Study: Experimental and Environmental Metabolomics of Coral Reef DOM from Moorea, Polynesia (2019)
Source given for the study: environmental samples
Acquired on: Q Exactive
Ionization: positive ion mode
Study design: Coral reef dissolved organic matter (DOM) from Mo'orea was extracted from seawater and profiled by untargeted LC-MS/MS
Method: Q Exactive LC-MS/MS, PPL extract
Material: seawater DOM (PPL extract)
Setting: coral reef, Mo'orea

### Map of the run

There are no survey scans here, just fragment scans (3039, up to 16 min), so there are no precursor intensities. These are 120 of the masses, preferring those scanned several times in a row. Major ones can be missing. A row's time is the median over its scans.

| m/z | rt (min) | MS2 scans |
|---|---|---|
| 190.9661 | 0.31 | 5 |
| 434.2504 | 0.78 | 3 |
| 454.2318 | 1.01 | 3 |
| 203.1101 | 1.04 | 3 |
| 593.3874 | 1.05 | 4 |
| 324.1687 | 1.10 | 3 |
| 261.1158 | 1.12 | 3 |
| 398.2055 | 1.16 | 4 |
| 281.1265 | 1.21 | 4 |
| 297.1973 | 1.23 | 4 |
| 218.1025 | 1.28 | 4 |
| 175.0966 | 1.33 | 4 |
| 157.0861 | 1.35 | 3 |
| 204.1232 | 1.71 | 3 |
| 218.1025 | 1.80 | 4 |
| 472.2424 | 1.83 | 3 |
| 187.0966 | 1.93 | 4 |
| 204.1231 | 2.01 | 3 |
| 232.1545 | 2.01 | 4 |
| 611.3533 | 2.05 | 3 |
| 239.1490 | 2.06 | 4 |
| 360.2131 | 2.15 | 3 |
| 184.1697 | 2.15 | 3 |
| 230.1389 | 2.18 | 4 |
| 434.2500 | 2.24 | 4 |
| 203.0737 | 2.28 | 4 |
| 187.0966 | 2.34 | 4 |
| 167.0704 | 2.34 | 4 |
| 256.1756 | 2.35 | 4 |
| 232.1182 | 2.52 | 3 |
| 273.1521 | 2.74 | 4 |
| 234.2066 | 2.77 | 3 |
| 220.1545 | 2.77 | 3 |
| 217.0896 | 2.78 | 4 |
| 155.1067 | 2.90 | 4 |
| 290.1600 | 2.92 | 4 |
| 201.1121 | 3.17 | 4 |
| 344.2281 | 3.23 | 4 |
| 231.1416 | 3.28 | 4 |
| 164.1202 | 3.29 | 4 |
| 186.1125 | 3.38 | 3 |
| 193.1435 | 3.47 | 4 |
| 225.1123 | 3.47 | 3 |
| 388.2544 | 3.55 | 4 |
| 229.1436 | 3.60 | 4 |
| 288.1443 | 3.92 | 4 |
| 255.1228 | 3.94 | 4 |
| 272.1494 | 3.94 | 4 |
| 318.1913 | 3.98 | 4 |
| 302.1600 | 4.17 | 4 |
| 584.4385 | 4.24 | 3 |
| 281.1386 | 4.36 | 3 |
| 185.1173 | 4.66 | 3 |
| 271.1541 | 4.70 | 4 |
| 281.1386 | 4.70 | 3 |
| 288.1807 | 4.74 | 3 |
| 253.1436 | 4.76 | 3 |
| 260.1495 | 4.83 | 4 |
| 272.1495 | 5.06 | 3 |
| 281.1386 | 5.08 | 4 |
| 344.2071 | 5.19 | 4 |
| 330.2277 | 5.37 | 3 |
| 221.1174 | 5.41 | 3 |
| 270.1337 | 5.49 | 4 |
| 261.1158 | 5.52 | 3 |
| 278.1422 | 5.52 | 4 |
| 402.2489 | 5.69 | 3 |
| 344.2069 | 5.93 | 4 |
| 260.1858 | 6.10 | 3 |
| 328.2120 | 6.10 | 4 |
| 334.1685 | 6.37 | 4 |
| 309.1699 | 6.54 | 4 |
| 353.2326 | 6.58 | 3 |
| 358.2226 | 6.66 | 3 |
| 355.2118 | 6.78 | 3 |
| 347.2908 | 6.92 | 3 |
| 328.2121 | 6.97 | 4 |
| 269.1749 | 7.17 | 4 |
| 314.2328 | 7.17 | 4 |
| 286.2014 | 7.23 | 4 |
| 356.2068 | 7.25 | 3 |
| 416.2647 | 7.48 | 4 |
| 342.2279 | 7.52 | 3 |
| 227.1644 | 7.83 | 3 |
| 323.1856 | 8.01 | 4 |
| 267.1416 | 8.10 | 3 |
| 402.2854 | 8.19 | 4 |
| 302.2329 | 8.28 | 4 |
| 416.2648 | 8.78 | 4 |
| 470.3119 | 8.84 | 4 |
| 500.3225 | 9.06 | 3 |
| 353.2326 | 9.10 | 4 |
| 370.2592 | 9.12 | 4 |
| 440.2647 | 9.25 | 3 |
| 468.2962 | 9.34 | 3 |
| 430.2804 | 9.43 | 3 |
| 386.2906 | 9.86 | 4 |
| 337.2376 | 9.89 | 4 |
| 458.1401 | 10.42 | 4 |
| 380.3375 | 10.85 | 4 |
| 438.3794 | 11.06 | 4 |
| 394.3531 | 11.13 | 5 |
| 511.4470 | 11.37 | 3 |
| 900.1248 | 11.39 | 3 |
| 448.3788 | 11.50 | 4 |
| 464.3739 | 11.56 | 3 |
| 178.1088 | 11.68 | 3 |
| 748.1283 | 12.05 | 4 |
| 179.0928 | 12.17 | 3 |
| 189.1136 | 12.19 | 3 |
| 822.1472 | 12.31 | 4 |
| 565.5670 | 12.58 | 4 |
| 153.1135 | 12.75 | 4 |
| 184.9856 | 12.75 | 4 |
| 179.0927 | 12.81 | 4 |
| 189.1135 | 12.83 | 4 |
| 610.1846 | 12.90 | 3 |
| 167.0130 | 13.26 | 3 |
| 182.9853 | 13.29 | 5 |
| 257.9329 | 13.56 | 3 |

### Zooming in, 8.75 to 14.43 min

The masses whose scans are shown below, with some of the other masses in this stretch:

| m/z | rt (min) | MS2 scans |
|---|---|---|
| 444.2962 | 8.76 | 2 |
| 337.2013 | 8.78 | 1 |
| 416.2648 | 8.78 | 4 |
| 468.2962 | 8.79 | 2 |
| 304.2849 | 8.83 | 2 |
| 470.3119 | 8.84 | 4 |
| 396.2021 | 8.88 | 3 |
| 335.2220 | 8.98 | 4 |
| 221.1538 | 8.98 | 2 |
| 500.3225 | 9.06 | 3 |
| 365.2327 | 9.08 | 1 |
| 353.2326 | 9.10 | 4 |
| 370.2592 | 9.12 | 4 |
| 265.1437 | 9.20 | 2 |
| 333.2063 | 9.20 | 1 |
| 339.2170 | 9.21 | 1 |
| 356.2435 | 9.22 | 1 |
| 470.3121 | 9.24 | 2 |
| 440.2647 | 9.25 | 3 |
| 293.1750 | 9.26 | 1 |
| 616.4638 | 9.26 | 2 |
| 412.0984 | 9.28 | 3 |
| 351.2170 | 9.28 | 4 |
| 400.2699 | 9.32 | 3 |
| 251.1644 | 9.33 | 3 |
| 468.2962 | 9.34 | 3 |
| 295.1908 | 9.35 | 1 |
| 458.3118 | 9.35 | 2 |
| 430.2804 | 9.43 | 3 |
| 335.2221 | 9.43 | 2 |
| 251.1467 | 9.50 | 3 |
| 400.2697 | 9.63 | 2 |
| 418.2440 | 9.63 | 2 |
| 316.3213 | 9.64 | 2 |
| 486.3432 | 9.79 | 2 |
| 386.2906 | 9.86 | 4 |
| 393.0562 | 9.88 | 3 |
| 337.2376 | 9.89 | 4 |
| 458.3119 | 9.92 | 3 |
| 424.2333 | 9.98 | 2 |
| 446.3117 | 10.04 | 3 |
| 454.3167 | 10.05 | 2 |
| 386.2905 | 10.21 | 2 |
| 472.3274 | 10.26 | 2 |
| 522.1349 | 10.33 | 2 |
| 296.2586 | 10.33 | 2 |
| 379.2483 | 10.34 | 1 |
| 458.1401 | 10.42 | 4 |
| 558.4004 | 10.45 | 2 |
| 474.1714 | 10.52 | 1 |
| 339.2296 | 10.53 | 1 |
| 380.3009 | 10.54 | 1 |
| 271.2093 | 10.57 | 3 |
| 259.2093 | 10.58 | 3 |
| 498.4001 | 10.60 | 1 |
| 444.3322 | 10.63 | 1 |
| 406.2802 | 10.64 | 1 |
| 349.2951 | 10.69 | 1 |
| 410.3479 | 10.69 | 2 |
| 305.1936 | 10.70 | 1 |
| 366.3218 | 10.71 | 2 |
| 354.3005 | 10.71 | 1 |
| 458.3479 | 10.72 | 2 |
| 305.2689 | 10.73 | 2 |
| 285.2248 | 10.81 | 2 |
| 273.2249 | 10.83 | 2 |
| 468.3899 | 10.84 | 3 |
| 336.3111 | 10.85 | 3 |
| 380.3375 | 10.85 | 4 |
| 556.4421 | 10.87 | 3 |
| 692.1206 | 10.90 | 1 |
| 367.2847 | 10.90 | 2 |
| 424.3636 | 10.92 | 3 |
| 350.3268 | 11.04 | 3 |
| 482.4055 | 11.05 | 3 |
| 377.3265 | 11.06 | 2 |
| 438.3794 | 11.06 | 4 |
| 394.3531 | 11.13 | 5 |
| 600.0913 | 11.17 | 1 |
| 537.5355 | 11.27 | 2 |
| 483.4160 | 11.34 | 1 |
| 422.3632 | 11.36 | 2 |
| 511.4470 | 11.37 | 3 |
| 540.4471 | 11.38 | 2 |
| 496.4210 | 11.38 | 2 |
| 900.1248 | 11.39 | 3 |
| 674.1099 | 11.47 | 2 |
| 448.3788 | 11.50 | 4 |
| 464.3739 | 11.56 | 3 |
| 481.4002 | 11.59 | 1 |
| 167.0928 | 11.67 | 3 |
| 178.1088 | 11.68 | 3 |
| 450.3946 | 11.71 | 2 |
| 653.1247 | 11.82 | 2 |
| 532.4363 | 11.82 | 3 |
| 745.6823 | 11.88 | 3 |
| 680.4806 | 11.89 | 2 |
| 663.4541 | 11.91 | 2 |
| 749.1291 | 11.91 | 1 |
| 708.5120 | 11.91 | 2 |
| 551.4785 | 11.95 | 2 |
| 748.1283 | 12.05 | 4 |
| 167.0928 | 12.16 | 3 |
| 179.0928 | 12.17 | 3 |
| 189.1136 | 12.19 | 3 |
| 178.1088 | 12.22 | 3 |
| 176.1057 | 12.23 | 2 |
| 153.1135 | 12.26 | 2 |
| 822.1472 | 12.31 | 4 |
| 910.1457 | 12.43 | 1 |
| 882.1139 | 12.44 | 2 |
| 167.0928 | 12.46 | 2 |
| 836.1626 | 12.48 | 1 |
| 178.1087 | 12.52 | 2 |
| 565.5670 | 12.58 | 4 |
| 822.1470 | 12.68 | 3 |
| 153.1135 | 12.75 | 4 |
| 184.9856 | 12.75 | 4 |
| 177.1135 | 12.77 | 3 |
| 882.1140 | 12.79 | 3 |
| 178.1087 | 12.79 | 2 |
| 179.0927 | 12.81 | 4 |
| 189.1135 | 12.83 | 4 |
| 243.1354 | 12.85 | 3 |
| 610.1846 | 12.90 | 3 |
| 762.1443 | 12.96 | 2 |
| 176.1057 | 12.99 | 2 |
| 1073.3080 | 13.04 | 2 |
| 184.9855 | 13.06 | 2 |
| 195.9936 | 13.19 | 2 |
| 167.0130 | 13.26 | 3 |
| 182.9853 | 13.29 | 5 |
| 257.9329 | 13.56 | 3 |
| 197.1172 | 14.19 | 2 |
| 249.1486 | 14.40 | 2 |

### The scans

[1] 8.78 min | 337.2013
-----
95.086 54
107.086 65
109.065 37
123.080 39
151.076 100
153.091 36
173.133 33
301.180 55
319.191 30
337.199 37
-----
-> Ion formula C19H29O5+; adduct and structure open. This scan alone may not settle the call. Estimated probability 0.97.
Peak formulas, by exact mass: 337.199 precursor; 319.191 C19H27O4+; 301.180 C19H25O3+; 173.133 C13H17+; 153.091 C9H13O2+; 151.076 C9H11O2+; 109.065 C7H9O+; 107.086 C8H11+; 95.086 C7H11+

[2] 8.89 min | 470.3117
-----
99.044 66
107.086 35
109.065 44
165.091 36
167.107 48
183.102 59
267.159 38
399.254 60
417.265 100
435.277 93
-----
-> Ion C25H44NO7+, likely [M+NH4]+ of C25H40O7; structure open. Estimated probability 0.90.
Peak formulas, by exact mass: 417.265 C25H37O5+; 399.254 C25H35O4+; 267.159 C15H23O4+; 183.102 C10H15O3+; 167.107 C10H15O2+; 165.091 C10H13O2+; 109.065 C7H9O+; 107.086 C8H11+; 99.044 C5H7O2+

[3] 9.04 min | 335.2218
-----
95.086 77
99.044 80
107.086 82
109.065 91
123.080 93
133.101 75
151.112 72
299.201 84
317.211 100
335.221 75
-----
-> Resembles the [M+H-2H2O]+ spectrum of FA 18:2;O3 (m/z 293.2111); the precursor differs by +C2H2O. Ion formula C20H31O4+. The formula is firmer than the structure.
Peak formulas, by exact mass: 335.221 precursor; 317.211 C20H29O3+; 299.201 C20H27O2+; 151.112 C10H15O+; 109.065 C7H9O+; 107.086 C8H11+; 95.086 C7H11+

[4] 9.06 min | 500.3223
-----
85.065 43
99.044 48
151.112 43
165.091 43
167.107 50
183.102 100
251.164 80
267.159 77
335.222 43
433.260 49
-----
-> Ion C26H46NO8+, likely [M+NH4]+ of C26H42O8; structure open. Estimated probability 0.91.
Peak formulas, by exact mass: 433.260 C25H37O6+; 335.222 C20H31O4+; 267.159 C15H23O4+; 251.164 C15H23O3+; 183.102 C10H15O3+; 167.107 C10H15O2+; 165.091 C10H13O2+; 151.112 C10H15O+; 99.044 C5H7O2+; 85.065 C5H9O+

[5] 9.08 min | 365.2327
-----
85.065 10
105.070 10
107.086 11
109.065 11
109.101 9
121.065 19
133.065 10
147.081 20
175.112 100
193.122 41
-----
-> Ion C21H33O5+, likely [M+H]+ of C21H32O5; structure open. Estimated probability 0.85.
Peak formulas, by exact mass: 193.122 C12H17O2+; 175.112 C12H15O+; 147.081 C10H11O+; 133.065 C9H9O+; 121.065 C8H9O+; 109.101 C8H13+; 109.065 C7H9O+; 107.086 C8H11+; 105.070 C8H9+; 85.065 C5H9O+
Candidates for C21H32O5 [M+H]+, with the chance of each: Pteridic acid A, CCC1C=CC2(OC1C)OC(C(C)C=CC=CC(=O)O)C(C)C(O)C2C 10%; CC1CC2CC3(C)OC3C3(C)OOC(C)(C)C3=CCC3(C)CCC1(O2)O3 4%; something else 86%

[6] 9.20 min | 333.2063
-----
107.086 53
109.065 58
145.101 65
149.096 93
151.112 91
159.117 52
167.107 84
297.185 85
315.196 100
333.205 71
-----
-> Ion formula C20H29O4+; adduct and structure open. Estimated probability 1.00.
Peak formulas, by exact mass: 333.205 precursor; 315.196 C20H27O3+; 297.185 C20H25O2+; 167.107 C10H15O2+; 159.117 C12H15+; 151.112 C10H15O+; 109.065 C7H9O+; 107.086 C8H11+

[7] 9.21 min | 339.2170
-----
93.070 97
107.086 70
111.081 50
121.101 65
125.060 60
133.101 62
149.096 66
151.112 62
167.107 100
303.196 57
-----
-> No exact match. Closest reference: FA 18:2;O3 ([M+H-H2O]+ 311.2217), shifted by +27.9949 (+CO). Ion formula C19H31O5+. The scaffold is a hypothesis.
Peak formulas, by exact mass: 303.196 C19H27O3+; 151.112 C10H15O+; 125.060 C7H9O2+; 111.081 C7H11O+; 107.086 C8H11+; 93.070 C7H9+

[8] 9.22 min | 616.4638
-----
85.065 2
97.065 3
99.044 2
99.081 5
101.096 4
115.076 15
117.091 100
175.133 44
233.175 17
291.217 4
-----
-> PPG (10), CC(O)COC(C)COC(C)COC(C)COC(C)COC(C)COC(C)COC(C)COC(C)COC(C)CO or a close isomer (C30H62O11, [M+NH4]+). Estimated probability 0.94.
Peak formulas, by exact mass: 233.175 C12H25O4+; 175.133 C9H19O3+; 117.091 C6H13O2+; 115.076 C6H11O2+; 101.096 C6H13O+; 99.081 C6H11O+
Candidates for C30H62O11 [M+NH4]+, with the chance of each: PPG (10), CC(O)COC(C)COC(C)COC(C)COC(C)COC(C)COC(C)COC(C)COC(C)COC(C)CO 48%; CC(O)COC(C)COC(C)COC(C)COC(C)COCC(C)OCC(C)OCC(C)OCC(C)OCC(C)O 10%; something else 42%

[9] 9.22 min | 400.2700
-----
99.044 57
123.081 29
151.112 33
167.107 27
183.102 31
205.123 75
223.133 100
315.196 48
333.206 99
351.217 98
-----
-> Ion C21H38NO6+, likely [M+NH4]+ of C21H34O6; structure open. Estimated probability 0.90.
Peak formulas, by exact mass: 351.217 C20H31O5+; 333.206 C20H29O4+; 315.196 C20H27O3+; 223.133 C13H19O3+; 205.123 C13H17O2+; 183.102 C10H15O3+; 167.107 C10H15O2+; 151.112 C10H15O+; 99.044 C5H7O2+

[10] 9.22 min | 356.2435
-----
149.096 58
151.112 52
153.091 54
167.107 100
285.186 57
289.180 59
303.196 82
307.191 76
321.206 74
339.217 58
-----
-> Ion C19H34NO5+, likely [M+NH4]+ of C19H30O5; structure open. Estimated probability 0.99.
Peak formulas, by exact mass: 339.217 C19H31O5+; 321.206 C19H29O4+; 307.191 C18H27O4+; 303.196 C19H27O3+; 289.180 C18H25O3+; 285.186 C19H25O2+; 167.107 C10H15O2+; 153.091 C9H13O2+; 151.112 C10H15O+

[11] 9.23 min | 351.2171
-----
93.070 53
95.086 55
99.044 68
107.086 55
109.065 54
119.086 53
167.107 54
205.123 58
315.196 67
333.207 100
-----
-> Ion formula C20H31O5+; adduct and structure open. Estimated probability 1.00.
Peak formulas, by exact mass: 333.207 C20H29O4+; 315.196 C20H27O3+; 205.123 C13H17O2+; 167.107 C10H15O2+; 119.086 C9H11+; 109.065 C7H9O+; 107.086 C8H11+; 99.044 C5H7O2+; 95.086 C7H11+; 93.070 C7H9+

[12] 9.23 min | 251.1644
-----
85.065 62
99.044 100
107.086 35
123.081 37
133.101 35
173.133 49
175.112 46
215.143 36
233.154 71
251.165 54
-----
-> Ion formula C15H23O3+; adduct and structure open. Estimated probability 1.00.
Peak formulas, by exact mass: 251.165 precursor; 233.154 C15H21O2+; 215.143 C15H19O+; 175.112 C12H15O+; 173.133 C13H17+; 107.086 C8H11+; 99.044 C5H7O2+; 85.065 C5H9O+

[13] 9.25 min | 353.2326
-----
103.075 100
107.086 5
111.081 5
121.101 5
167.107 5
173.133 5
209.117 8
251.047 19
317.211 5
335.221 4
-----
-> Ion formula C20H33O5+; adduct and structure open. Another ion of the same compound would help confirm this. Estimated probability 0.97.
Peak formulas, by exact mass: 335.221 C20H31O4+; 317.211 C20H29O3+; 209.117 C12H17O3+; 173.133 C13H17+; 167.107 C10H15O2+; 111.081 C7H11O+; 107.086 C8H11+; 103.075 C5H11O2+

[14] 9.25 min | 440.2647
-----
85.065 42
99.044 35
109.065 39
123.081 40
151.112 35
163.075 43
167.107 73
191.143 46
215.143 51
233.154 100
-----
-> Ion formula C23H38NO7+; adduct and structure open. Estimated probability 0.99.
Peak formulas, by exact mass: 233.154 C15H21O2+; 215.143 C15H19O+; 191.143 C13H19O+; 167.107 C10H15O2+; 163.075 C10H11O2+; 151.112 C10H15O+; 109.065 C7H9O+; 99.044 C5H7O2+; 85.065 C5H9O+

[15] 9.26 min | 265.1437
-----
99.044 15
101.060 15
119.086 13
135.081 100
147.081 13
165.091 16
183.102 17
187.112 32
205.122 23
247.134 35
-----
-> Ion formula C15H21O4+; adduct and structure open. Estimated probability 1.00.
Peak formulas, by exact mass: 247.134 C15H19O3+; 205.122 C13H17O2+; 187.112 C13H15O+; 183.102 C10H15O3+; 165.091 C10H13O2+; 147.081 C10H11O+; 119.086 C9H11+; 101.060 C5H9O2+; 99.044 C5H7O2+

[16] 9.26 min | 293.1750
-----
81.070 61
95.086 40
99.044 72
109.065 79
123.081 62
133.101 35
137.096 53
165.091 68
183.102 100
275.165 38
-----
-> Ion formula C17H25O4+; adduct and structure open. Estimated probability 0.98.
Peak formulas, by exact mass: 275.165 C17H23O3+; 183.102 C10H15O3+; 165.091 C10H13O2+; 137.096 C9H13O+; 109.065 C7H9O+; 99.044 C5H7O2+; 95.086 C7H11+; 81.070 C6H9+

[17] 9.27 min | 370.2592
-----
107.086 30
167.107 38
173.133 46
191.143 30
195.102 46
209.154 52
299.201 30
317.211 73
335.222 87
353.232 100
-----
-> Ion C20H36NO5+, likely [M+NH4]+ of C20H32O5; structure open. Estimated probability 0.99.
Peak formulas, by exact mass: 353.232 C20H33O5+; 335.222 C20H31O4+; 317.211 C20H29O3+; 299.201 C20H27O2+; 209.154 C13H21O2+; 195.102 C11H15O3+; 191.143 C13H19O+; 173.133 C13H17+; 167.107 C10H15O2+; 107.086 C8H11+

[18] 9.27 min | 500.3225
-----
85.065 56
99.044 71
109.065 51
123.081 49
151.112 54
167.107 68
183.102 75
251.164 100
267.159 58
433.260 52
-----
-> Ion C26H46NO8+, likely [M+NH4]+ of C26H42O8; structure open. Estimated probability 0.91.
Peak formulas, by exact mass: 267.159 C15H23O4+; 251.164 C15H23O3+; 183.102 C10H15O3+; 167.107 C10H15O2+; 151.112 C10H15O+; 109.065 C7H9O+; 99.044 C5H7O2+; 85.065 C5H9O+

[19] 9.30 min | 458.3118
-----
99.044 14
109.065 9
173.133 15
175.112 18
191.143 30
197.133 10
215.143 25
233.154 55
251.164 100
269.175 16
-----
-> Ion C24H44NO7+, likely [M+NH4]+ of C24H40O7; structure open. Estimated probability 0.98.
Peak formulas, by exact mass: 269.175 C15H25O4+; 251.164 C15H23O3+; 233.154 C15H21O2+; 215.143 C15H19O+; 197.133 C15H17+; 191.143 C13H19O+; 175.112 C12H15O+; 173.133 C13H17+; 109.065 C7H9O+; 99.044 C5H7O2+

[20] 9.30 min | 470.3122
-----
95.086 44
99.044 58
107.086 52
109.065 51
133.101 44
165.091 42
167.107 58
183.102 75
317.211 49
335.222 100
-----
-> Ion C25H44NO7+, likely [M+NH4]+ of C25H40O7; structure open. Estimated probability 0.90.
Peak formulas, by exact mass: 335.222 C20H31O4+; 183.102 C10H15O3+; 167.107 C10H15O2+; 165.091 C10H13O2+; 109.065 C7H9O+; 107.086 C8H11+; 99.044 C5H7O2+; 95.086 C7H11+

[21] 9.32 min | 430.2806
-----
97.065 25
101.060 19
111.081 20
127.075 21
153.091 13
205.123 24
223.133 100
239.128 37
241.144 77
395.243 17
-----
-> Ion C22H40NO7+, likely [M+NH4]+ of C22H36O7; structure open. Estimated probability 0.99.
Peak formulas, by exact mass: 395.243 C22H35O6+; 241.144 C13H21O4+; 239.128 C13H19O4+; 223.133 C13H19O3+; 205.123 C13H17O2+; 153.091 C9H13O2+; 127.075 C7H11O2+; 111.081 C7H11O+; 101.060 C5H9O2+; 97.065 C6H9O+

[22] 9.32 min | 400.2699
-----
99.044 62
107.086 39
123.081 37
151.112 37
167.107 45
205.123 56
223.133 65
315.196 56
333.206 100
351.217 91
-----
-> Ion C21H38NO6+, likely [M+NH4]+ of C21H34O6; structure open. Estimated probability 0.90.
Peak formulas, by exact mass: 351.217 C20H31O5+; 333.206 C20H29O4+; 315.196 C20H27O3+; 223.133 C13H19O3+; 205.123 C13H17O2+; 167.107 C10H15O2+; 151.112 C10H15O+; 107.086 C8H11+; 99.044 C5H7O2+

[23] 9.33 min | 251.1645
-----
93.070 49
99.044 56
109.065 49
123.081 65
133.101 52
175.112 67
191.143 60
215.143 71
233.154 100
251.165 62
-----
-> Ion formula C15H23O3+; adduct and structure open. Estimated probability 1.00.
Peak formulas, by exact mass: 251.165 precursor; 233.154 C15H21O2+; 215.143 C15H19O+; 191.143 C13H19O+; 175.112 C12H15O+; 109.065 C7H9O+; 99.044 C5H7O2+; 93.070 C7H9+

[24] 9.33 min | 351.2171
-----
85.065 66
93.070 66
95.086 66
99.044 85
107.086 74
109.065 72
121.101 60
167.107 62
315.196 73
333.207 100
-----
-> Ion formula C20H31O5+; adduct and structure open. Estimated probability 1.00.
Peak formulas, by exact mass: 333.207 C20H29O4+; 315.196 C20H27O3+; 167.107 C10H15O2+; 109.065 C7H9O+; 107.086 C8H11+; 99.044 C5H7O2+; 95.086 C7H11+; 93.070 C7H9+; 85.065 C5H9O+

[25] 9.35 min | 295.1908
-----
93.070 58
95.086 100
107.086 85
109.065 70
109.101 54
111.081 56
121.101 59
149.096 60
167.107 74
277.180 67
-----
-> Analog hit: FA 18:3;O2 | [M+H-H2O]+ | delta +1.9793 | +O -CH2. Ion formula C17H27O4+. Treat the relationship as a lead only.
Peak formulas, by exact mass: 277.180 C17H25O3+; 111.081 C7H11O+; 109.101 C8H13+; 109.065 C7H9O+; 107.086 C8H11+; 95.086 C7H11+; 93.070 C7H9+

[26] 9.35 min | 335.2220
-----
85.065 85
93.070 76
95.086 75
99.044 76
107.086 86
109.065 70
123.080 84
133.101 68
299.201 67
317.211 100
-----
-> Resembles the [M+H-2H2O]+ spectrum of FA 18:2;O3 (m/z 293.2111); the precursor differs by +C2H2O. That gives C20H31O4+. The link is tentative.
Peak formulas, by exact mass: 317.211 C20H29O3+; 299.201 C20H27O2+; 109.065 C7H9O+; 107.086 C8H11+; 95.086 C7H11+; 93.070 C7H9+

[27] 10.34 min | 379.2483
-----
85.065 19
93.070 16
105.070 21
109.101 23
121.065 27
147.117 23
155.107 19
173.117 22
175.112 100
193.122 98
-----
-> Ion C22H35O5+, likely [M+H]+ of C22H34O5; structure open. Estimated probability 0.86.
Peak formulas, by exact mass: 193.122 C12H17O2+; 175.112 C12H15O+; 173.117 C9H17O3+; 155.107 C9H15O2+; 147.117 C11H15+; 121.065 C8H9O+; 109.101 C8H13+; 105.070 C8H9+; 93.070 C7H9+; 85.065 C5H9O+

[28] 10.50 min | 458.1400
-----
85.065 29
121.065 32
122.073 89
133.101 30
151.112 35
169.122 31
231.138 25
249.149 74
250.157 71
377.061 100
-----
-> By mass alone: 169.122 C10H17O2+, 151.112 C10H15O+, 121.065 C8H9O+, 85.065 C5H9O+. Candidate ion formulas, none certain: C24H26Cl2N3O2+ 0.33. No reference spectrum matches.

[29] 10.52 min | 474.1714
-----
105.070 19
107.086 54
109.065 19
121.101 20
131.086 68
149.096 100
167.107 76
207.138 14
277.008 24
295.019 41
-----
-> By mass alone: 167.107 C10H15O2+, 131.086 C10H11+, 109.065 C7H9O+, 107.086 C8H11+, 105.070 C8H9+. Formula: undetermined. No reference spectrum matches.

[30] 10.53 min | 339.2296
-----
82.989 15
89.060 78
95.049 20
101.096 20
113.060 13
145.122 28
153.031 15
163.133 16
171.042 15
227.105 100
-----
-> Best ion formula, uncertain: C16H36O5P+. Estimated probability 0.88. Likely class: Organooxygen compounds.
Peak formulas, by exact mass: 227.105 C8H20O5P+; 171.042 C4H12O5P+; 153.031 C4H10O4P+; 145.122 C8H17O2+; 113.060 C6H9O2+; 101.096 C6H13O+; 95.049 C6H7O+; 89.060 C4H9O2+; 82.989 H4O3P+

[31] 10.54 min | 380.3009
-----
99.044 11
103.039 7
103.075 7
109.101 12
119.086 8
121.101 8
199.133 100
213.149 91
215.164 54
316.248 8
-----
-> Ion C19H42NO6+, likely [M+NH4]+ of C19H38O6; structure open.

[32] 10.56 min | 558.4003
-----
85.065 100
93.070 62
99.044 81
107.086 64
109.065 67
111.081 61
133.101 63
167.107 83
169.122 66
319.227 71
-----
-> Best ion formula, uncertain: C30H56NO8+. Estimated probability 0.75.
Peak formulas, by exact mass: 169.122 C10H17O2+; 167.107 C10H15O2+; 111.081 C7H11O+; 109.065 C7H9O+; 107.086 C8H11+; 99.044 C5H7O2+; 93.070 C7H9+; 85.065 C5H9O+

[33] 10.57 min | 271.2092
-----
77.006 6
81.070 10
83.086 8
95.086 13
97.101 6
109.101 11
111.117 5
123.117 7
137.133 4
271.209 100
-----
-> Ion C16H31OS+, likely [M+H]+ of C16H30OS; structure open. Estimated probability 0.88.
Peak formulas, by exact mass: 271.209 precursor; 137.133 C10H17+; 123.117 C9H15+; 111.117 C8H15+; 109.101 C8H13+; 97.101 C7H13+; 95.086 C7H11+; 83.086 C6H11+; 81.070 C6H9+; 77.006 C2H5OS+

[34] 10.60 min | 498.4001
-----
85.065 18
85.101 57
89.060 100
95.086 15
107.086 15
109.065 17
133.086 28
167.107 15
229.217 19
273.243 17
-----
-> [M+NH4]+ of C25H52O8; a weak lead is CCCCCCCCCCCOCCOCCOCCOCCOCCOCCOCCO or something close to it. Estimated probability 0.51.
Peak formulas, by exact mass: 273.243 C16H33O3+; 229.217 C14H29O2+; 167.107 C10H15O2+; 109.065 C7H9O+; 107.086 C8H11+; 95.086 C7H11+; 89.060 C4H9O2+; 85.101 C6H13+; 85.065 C5H9O+

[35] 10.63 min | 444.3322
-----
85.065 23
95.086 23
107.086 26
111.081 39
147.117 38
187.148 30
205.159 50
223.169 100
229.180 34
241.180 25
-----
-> Ion C24H46NO6+, likely [M+NH4]+ of C24H42O6; structure open. Estimated probability 0.82.
Peak formulas, by exact mass: 241.180 C14H25O3+; 229.180 C13H25O3+; 223.169 C14H23O2+; 205.159 C14H21O+; 187.148 C14H19+; 147.117 C11H15+; 111.081 C7H11O+; 107.086 C8H11+; 95.086 C7H11+; 85.065 C5H9O+

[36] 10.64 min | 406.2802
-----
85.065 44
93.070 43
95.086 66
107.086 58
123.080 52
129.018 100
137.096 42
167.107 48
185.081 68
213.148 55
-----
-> Best ion formula, uncertain: C20H40NO7+. Estimated probability 0.54.
Peak formulas, by exact mass: 213.148 C12H21O3+; 185.081 C9H13O4+; 167.107 C10H15O2+; 137.096 C9H13O+; 129.018 C5H5O4+; 107.086 C8H11+; 95.086 C7H11+; 93.070 C7H9+; 85.065 C5H9O+

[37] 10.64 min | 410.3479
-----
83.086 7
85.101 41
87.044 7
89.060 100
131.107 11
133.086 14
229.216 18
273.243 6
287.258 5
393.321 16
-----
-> [M+NH4]+ of C21H44O6; a weak lead is 2-[2-[2-[2-(2-undecoxyethoxy)ethoxy]ethoxy]ethoxy]ethanol, CCCCCCCCCCCOCCOCCOCCOCCOCCO or something close to it. Estimated probability 0.50. Likely class: Organooxygen compounds.
Peak formulas, by exact mass: 393.321 C21H45O6+; 131.107 C7H15O2+; 87.044 C4H7O2+; 85.101 C6H13+; 83.086 C6H11+

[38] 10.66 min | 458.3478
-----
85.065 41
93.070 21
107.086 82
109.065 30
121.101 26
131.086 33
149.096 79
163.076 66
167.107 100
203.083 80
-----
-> [M+NH4]+ of C25H44O6; a weak lead is CCCCCCCCCc1ccc(OCCOCCOCCOCCOCCO)cc1 or something close to it. This scan alone may not settle the call. Estimated probability 0.50.
Peak formulas, by exact mass: 167.107 C10H15O2+; 163.076 C10H11O2+; 131.086 C10H11+; 109.065 C7H9O+; 107.086 C8H11+; 93.070 C7H9+; 85.065 C5H9O+
Candidates for C25H44O6 [M+NH4]+, with the chance of each: CCCCCCCCCc1ccc(OCCOCCOCCOCCOCCO)cc1 24%; CCCCCCC(C)(C)c1ccc(OCCOCCOCCOCCOCCO)cc1 3%; something else 73%

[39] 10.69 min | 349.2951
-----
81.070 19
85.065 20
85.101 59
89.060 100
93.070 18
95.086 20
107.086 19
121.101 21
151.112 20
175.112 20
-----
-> Ion C19H41O5+, likely [M+H]+ of C19H40O5; structure open. Estimated probability 0.92. Likely class: Organooxygen compounds. This scan alone may not settle the call.
Peak formulas, by exact mass: 151.112 C10H15O+; 107.086 C8H11+; 95.086 C7H11+; 93.070 C7H9+; 85.101 C6H13+; 85.065 C5H9O+; 81.070 C6H9+
Candidates for C19H40O5 [M+H]+, with the chance of each: CCCCCCCCCCOCCOCCOCCOCC(C)O (in silico) 7%; CCCCCCCCCCOCC(C)OCCOCCOCCO (in silico) 3%; something else 90%

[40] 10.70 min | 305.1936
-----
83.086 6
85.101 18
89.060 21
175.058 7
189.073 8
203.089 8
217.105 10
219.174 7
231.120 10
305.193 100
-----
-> By mass alone: 89.060 C4H9O2+, 85.101 C6H13+, 83.086 C6H11+. Often a marker: 89.060 (polyethylene glycol unit); isomers are possible. Formula: undetermined. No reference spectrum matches.

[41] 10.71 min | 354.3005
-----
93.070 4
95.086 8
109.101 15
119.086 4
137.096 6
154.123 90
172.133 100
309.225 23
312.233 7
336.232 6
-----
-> [M+H]+ of C21H39NO3; a weak lead is 2-[1-[(dodecanoylamino)methyl]cyclohexyl]acetic acid, CCCCCCCCCCCC(=O)NCC1(CC(=O)O)CCCCC1 or something close to it. Estimated probability 0.51.
Peak formulas, by exact mass: 172.133 C9H18NO2+; 154.123 C9H16NO+; 137.096 C9H13O+; 119.086 C9H11+; 109.101 C8H13+; 95.086 C7H11+; 93.070 C7H9+
Candidates for C21H39NO3 [M+H]+, with the chance of each: 2-[1-[(dodecanoylamino)methyl]cyclohexyl]acetic acid, CCCCCCCCCCCC(=O)NCC1(CC(=O)O)CCCCC1 33%; something else 67%

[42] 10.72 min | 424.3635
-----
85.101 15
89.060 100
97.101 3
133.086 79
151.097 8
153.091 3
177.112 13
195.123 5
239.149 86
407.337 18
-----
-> [M+NH4]+ of C22H46O6; probably Laureth-5, CCCCCCCCCCCCOCCOCCOCCOCCOCCO or a near isomer. Estimated probability 0.81. Likely class: Organooxygen compounds.
Peak formulas, by exact mass: 407.337 C22H47O6+; 239.149 C10H23O6+; 195.123 C8H19O5+; 151.097 C6H15O4+; 85.101 C6H13+

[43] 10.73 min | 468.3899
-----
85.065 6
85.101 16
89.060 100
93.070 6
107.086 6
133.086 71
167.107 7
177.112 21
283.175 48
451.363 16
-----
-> Ion C24H54NO7+, likely [M+NH4]+ of C24H50O7; structure open. Estimated probability 0.80. Likely class: Organooxygen compounds.
Peak formulas, by exact mass: 451.363 C24H51O7+; 283.175 C12H27O7+; 167.107 C10H15O2+; 107.086 C8H11+; 93.070 C7H9+; 85.101 C6H13+; 85.065 C5H9O+
Candidates for C24H50O7 [M+NH4]+, with the chance of each: Hexaethylene glycol monododecyl ether, CCCCCCCCCCCCOCCOCCOCCOCCOCCOCCO 38%; CCCCCCCCCCC(C)OCCOCCOCCOCCOCCOCCO (in silico) 5%; something else 57%

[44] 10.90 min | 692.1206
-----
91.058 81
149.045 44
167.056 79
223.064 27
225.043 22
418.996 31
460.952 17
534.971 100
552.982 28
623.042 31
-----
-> Formula: undetermined. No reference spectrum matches.

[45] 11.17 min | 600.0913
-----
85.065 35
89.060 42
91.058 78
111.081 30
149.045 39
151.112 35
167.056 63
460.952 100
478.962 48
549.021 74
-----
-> By mass alone: 151.112 C10H15O+, 149.045 C5H9O5+, 111.081 C7H11O+, 89.060 C4H9O2+, 85.065 C5H9O+. Often a marker: 89.060 (polyethylene glycol unit); isomers are possible. Formula: undetermined. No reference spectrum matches.

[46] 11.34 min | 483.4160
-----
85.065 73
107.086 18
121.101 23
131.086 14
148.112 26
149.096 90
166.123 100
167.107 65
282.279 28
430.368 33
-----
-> Ion C28H55N2O4+, likely [M+NH4]+ of C28H51NO4; structure open. Estimated probability 0.79.
Peak formulas, by exact mass: 430.368 C28H48NO2+; 282.279 C18H36NO+; 167.107 C10H15O2+; 166.123 C10H16NO+; 148.112 C10H14N+; 131.086 C10H11+; 107.086 C8H11+; 85.065 C5H9O+

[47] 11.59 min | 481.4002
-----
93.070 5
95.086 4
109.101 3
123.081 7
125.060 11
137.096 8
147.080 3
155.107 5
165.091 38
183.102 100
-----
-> Best ion formula, uncertain: C28H53N2O4+. Another ion of the same compound would help confirm this. Estimated probability 0.90.
Peak formulas, by exact mass: 183.102 C10H15O3+; 165.091 C10H13O2+; 155.107 C9H15O2+; 137.096 C9H13O+; 125.060 C7H9O2+; 93.070 C7H9+

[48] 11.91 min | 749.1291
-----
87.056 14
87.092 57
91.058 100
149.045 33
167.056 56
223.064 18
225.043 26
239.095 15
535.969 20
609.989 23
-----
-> By mass alone: 149.045 C5H9O5+, 87.092 C4H11N2+, 87.056 C3H7N2O+. Formula: undetermined. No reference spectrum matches.

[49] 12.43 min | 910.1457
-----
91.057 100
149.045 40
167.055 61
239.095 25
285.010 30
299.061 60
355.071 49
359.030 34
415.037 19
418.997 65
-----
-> Likely siloxane background ion. Estimated probability 0.95.

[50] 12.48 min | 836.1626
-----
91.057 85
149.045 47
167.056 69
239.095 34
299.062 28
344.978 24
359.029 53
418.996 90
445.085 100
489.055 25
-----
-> By mass alone: 149.045 C5H9O5+. Formula: undetermined. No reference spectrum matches.

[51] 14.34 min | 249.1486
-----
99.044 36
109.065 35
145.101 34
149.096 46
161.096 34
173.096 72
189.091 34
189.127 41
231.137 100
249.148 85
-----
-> Ion C15H21O3+, likely [M+H]+ of C15H20O3; structure open. Estimated probability 0.83. Likely class: Prenol lipids.
Peak formulas, by exact mass: 249.148 precursor; 231.137 C15H19O2+; 189.127 C13H17O+; 189.091 C12H13O2+; 173.096 C12H13O+; 161.096 C11H13O+; 109.065 C7H9O+; 99.044 C5H7O2+

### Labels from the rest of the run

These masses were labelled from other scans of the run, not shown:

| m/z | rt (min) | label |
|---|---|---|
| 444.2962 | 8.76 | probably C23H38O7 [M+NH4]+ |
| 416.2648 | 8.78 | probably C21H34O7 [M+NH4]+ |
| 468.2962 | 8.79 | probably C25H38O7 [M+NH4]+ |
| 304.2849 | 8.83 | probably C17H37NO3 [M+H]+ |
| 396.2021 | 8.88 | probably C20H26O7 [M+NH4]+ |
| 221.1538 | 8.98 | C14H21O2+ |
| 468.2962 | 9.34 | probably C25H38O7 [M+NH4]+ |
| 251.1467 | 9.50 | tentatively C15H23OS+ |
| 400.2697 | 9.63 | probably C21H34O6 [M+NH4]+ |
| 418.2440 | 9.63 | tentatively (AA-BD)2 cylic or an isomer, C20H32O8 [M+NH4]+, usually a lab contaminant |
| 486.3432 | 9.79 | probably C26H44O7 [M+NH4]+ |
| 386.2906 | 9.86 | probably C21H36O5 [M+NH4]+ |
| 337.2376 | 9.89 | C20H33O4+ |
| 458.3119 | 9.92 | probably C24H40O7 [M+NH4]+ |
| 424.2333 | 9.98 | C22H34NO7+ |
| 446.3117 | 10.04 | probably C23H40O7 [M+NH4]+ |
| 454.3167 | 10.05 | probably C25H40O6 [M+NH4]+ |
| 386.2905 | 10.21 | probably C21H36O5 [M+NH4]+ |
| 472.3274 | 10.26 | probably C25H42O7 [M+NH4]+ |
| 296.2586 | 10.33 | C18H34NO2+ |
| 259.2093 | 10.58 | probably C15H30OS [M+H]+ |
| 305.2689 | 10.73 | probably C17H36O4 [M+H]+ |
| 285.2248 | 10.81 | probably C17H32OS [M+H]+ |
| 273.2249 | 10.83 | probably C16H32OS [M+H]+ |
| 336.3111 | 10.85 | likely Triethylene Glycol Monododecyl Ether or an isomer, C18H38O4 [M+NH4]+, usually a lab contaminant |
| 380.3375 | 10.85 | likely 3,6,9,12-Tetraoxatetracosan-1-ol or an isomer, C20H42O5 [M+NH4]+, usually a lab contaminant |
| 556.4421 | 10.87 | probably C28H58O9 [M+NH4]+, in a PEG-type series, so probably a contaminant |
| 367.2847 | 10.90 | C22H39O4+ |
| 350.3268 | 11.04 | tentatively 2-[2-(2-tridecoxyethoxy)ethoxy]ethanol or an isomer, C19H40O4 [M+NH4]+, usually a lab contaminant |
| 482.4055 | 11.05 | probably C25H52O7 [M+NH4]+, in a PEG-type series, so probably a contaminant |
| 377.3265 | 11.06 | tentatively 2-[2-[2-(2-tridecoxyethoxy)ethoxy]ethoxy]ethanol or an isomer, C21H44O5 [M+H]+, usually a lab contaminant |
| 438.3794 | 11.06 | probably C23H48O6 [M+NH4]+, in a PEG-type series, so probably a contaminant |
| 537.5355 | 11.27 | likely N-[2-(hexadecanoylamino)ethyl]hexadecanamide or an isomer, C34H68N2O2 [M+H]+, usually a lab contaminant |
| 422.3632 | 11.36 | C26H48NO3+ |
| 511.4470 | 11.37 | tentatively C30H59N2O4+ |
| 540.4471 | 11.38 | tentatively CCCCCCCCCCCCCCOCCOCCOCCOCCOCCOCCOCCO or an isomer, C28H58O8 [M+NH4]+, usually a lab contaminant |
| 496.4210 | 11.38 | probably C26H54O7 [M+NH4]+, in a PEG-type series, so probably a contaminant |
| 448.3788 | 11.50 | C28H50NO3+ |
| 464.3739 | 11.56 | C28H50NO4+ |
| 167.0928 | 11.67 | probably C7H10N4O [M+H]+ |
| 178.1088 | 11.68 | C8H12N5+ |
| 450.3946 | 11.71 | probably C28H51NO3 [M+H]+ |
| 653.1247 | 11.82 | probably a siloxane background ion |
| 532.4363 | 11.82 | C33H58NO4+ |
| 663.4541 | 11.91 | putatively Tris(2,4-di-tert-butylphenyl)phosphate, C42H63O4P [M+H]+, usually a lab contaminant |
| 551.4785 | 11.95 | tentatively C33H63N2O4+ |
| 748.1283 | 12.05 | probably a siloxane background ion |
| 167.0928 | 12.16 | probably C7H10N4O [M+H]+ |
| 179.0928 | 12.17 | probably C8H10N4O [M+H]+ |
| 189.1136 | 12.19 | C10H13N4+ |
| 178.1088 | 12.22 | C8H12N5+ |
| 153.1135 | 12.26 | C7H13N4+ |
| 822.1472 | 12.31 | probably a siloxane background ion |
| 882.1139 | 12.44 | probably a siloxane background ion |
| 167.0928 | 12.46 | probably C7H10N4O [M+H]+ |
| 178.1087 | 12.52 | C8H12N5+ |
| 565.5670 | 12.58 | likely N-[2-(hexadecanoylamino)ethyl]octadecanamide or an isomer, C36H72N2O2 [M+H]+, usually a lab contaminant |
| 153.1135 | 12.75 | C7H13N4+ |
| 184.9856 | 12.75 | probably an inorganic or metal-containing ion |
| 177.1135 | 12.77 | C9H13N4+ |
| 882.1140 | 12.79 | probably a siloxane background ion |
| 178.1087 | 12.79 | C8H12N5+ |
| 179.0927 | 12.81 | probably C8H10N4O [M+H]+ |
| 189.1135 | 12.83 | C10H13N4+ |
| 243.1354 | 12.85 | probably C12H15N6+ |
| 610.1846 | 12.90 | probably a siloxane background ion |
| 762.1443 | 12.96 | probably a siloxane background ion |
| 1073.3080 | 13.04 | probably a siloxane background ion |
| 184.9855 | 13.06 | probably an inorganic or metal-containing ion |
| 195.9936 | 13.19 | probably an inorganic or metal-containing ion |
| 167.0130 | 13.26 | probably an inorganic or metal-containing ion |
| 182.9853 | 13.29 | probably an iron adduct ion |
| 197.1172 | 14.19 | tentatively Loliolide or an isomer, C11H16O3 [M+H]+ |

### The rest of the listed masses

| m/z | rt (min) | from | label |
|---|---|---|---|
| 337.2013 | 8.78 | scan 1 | probably C19H29O5+ |
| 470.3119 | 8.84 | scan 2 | probably C25H40O7 [M+NH4]+ |
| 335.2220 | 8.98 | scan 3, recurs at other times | C20H31O4+ (perhaps background, or a peak's tail) |
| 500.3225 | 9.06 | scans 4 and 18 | probably C26H42O8 [M+NH4]+ |
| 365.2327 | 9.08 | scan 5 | probably C21H32O5 [M+H]+ |
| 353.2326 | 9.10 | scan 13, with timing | probably [M+H]+ of the molecule that gives 370.2592 (C20H32O5) |
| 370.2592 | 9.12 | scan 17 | probably C20H32O5 [M+NH4]+ |
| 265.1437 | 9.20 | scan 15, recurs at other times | C15H21O4+ (perhaps background, or a peak's tail) |
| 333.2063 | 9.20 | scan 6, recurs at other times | C20H29O4+ (perhaps background, or a peak's tail) |
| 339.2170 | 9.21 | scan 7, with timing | probably [M+H]+ of the molecule that gives 356.2435 (C19H30O5) |
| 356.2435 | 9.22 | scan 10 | probably C19H30O5 [M+NH4]+ |
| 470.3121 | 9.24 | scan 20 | probably C25H40O7 [M+NH4]+ |
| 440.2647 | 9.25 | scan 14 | C23H38NO7+ |
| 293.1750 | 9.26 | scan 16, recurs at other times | C17H25O4+ (perhaps background, or a peak's tail) |
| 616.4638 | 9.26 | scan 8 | PPG (10) or an isomer, C30H62O11 [M+NH4]+, usually a lab contaminant |
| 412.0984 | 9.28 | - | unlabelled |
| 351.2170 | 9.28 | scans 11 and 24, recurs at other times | C20H31O5+ (perhaps background, or a peak's tail) |
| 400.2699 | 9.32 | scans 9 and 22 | probably C21H34O6 [M+NH4]+ |
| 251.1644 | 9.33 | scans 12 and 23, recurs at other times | C15H23O3+ (perhaps background, or a peak's tail) |
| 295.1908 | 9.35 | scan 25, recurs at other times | C17H27O4+ (perhaps background, or a peak's tail) |
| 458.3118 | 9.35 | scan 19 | probably C24H40O7 [M+NH4]+ |
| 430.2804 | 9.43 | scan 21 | probably C22H36O7 [M+NH4]+ |
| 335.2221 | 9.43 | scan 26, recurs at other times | C20H31O4+ (perhaps background, or a peak's tail) |
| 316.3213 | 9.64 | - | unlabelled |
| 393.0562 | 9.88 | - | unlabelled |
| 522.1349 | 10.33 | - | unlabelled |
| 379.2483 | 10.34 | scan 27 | probably C22H34O5 [M+H]+ |
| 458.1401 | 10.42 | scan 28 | unlabelled |
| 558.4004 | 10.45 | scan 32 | tentatively C30H56NO8+ |
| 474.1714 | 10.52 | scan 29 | unlabelled |
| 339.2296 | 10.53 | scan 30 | tentatively C16H36O5P+ |
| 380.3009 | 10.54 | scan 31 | probably C19H38O6 [M+NH4]+ |
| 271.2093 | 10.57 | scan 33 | probably C16H30OS [M+H]+ |
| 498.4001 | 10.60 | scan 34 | tentatively CCCCCCCCCCCOCCOCCOCCOCCOCCOCCOCCO or an isomer, C25H52O8 [M+NH4]+, usually a lab contaminant |
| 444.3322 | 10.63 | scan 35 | probably C24H42O6 [M+NH4]+ |
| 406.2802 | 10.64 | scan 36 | tentatively C20H40NO7+ |
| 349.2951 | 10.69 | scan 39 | probably C19H40O5 [M+H]+ |
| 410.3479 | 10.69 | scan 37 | tentatively 2-[2-[2-[2-(2-undecoxyethoxy)ethoxy]ethoxy]ethoxy]ethanol or an isomer, C21H44O6 [M+NH4]+, usually a lab contaminant |
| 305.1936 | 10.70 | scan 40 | unlabelled |
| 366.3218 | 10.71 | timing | probably [M+NH4]+ of the molecule that gives 349.2951 (C19H40O5) |
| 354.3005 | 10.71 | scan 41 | tentatively 2-[1-[(dodecanoylamino)methyl]cyclohexyl]acetic acid or an isomer, C21H39NO3 [M+H]+ |
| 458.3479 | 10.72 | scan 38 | tentatively CCCCCCCCCc1ccc(OCCOCCOCCOCCOCCO)cc1 or an isomer, C25H44O6 [M+NH4]+, usually a lab contaminant |
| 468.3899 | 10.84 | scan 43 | probably C24H50O7 [M+NH4]+, in a PEG-type series, so probably a contaminant |
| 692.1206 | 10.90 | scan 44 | unlabelled |
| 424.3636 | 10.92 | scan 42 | likely Laureth-5 or an isomer, C22H46O6 [M+NH4]+, usually a lab contaminant |
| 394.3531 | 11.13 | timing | probably [M+NH4]+ of the molecule that gives 377.3265 (C21H44O5), usually a lab contaminant |
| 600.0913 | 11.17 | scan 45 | unlabelled |
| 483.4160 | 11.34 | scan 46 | probably C28H51NO4 [M+NH4]+ |
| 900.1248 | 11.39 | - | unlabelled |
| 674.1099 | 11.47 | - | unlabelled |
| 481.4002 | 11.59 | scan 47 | tentatively C28H53N2O4+ |
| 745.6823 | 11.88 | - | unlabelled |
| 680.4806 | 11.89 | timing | probably [M+NH4]+ of the molecule that gives 663.4541 (putatively Tris(2,4-di-tert-butylphenyl)phosphate), usually a lab contaminant |
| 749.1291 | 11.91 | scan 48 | unlabelled |
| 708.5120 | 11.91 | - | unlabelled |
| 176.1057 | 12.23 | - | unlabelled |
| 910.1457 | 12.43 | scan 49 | probably a siloxane background ion |
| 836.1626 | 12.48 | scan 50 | unlabelled |
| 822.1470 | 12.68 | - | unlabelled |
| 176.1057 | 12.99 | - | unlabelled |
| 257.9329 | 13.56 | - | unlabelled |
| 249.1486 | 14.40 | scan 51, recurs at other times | probably C15H20O3 [M+H]+ (perhaps background, or a peak's tail) |

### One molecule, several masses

- At 9.12 min, 2 masses probably come from one molecule, C20H32O5: 370.2592 [M+NH4]+ and 353.2326 [M+H]+.
- At 9.22 min, 2 masses probably come from one molecule, C19H30O5: 356.2435 [M+NH4]+ and 339.2170 [M+H]+.
- At 10.69 min, 2 masses probably come from one molecule, C19H40O5: 349.2951 [M+H]+ and 366.3218 [M+NH4]+.
- At 11.06 min, 2 masses probably come from one molecule, tentatively 2-[2-[2-(2-tridecoxyethoxy)ethoxy]ethoxy]ethanol or an isomer (C21H44O5), usually a lab contaminant: 377.3265 [M+H]+ and 394.3531 [M+NH4]+.
- At 11.91 min, 2 masses probably come from one molecule, putatively Tris(2,4-di-tert-butylphenyl)phosphate (C42H63O4P), usually a lab contaminant: 663.4541 [M+H]+ and 680.4806 [M+NH4]+.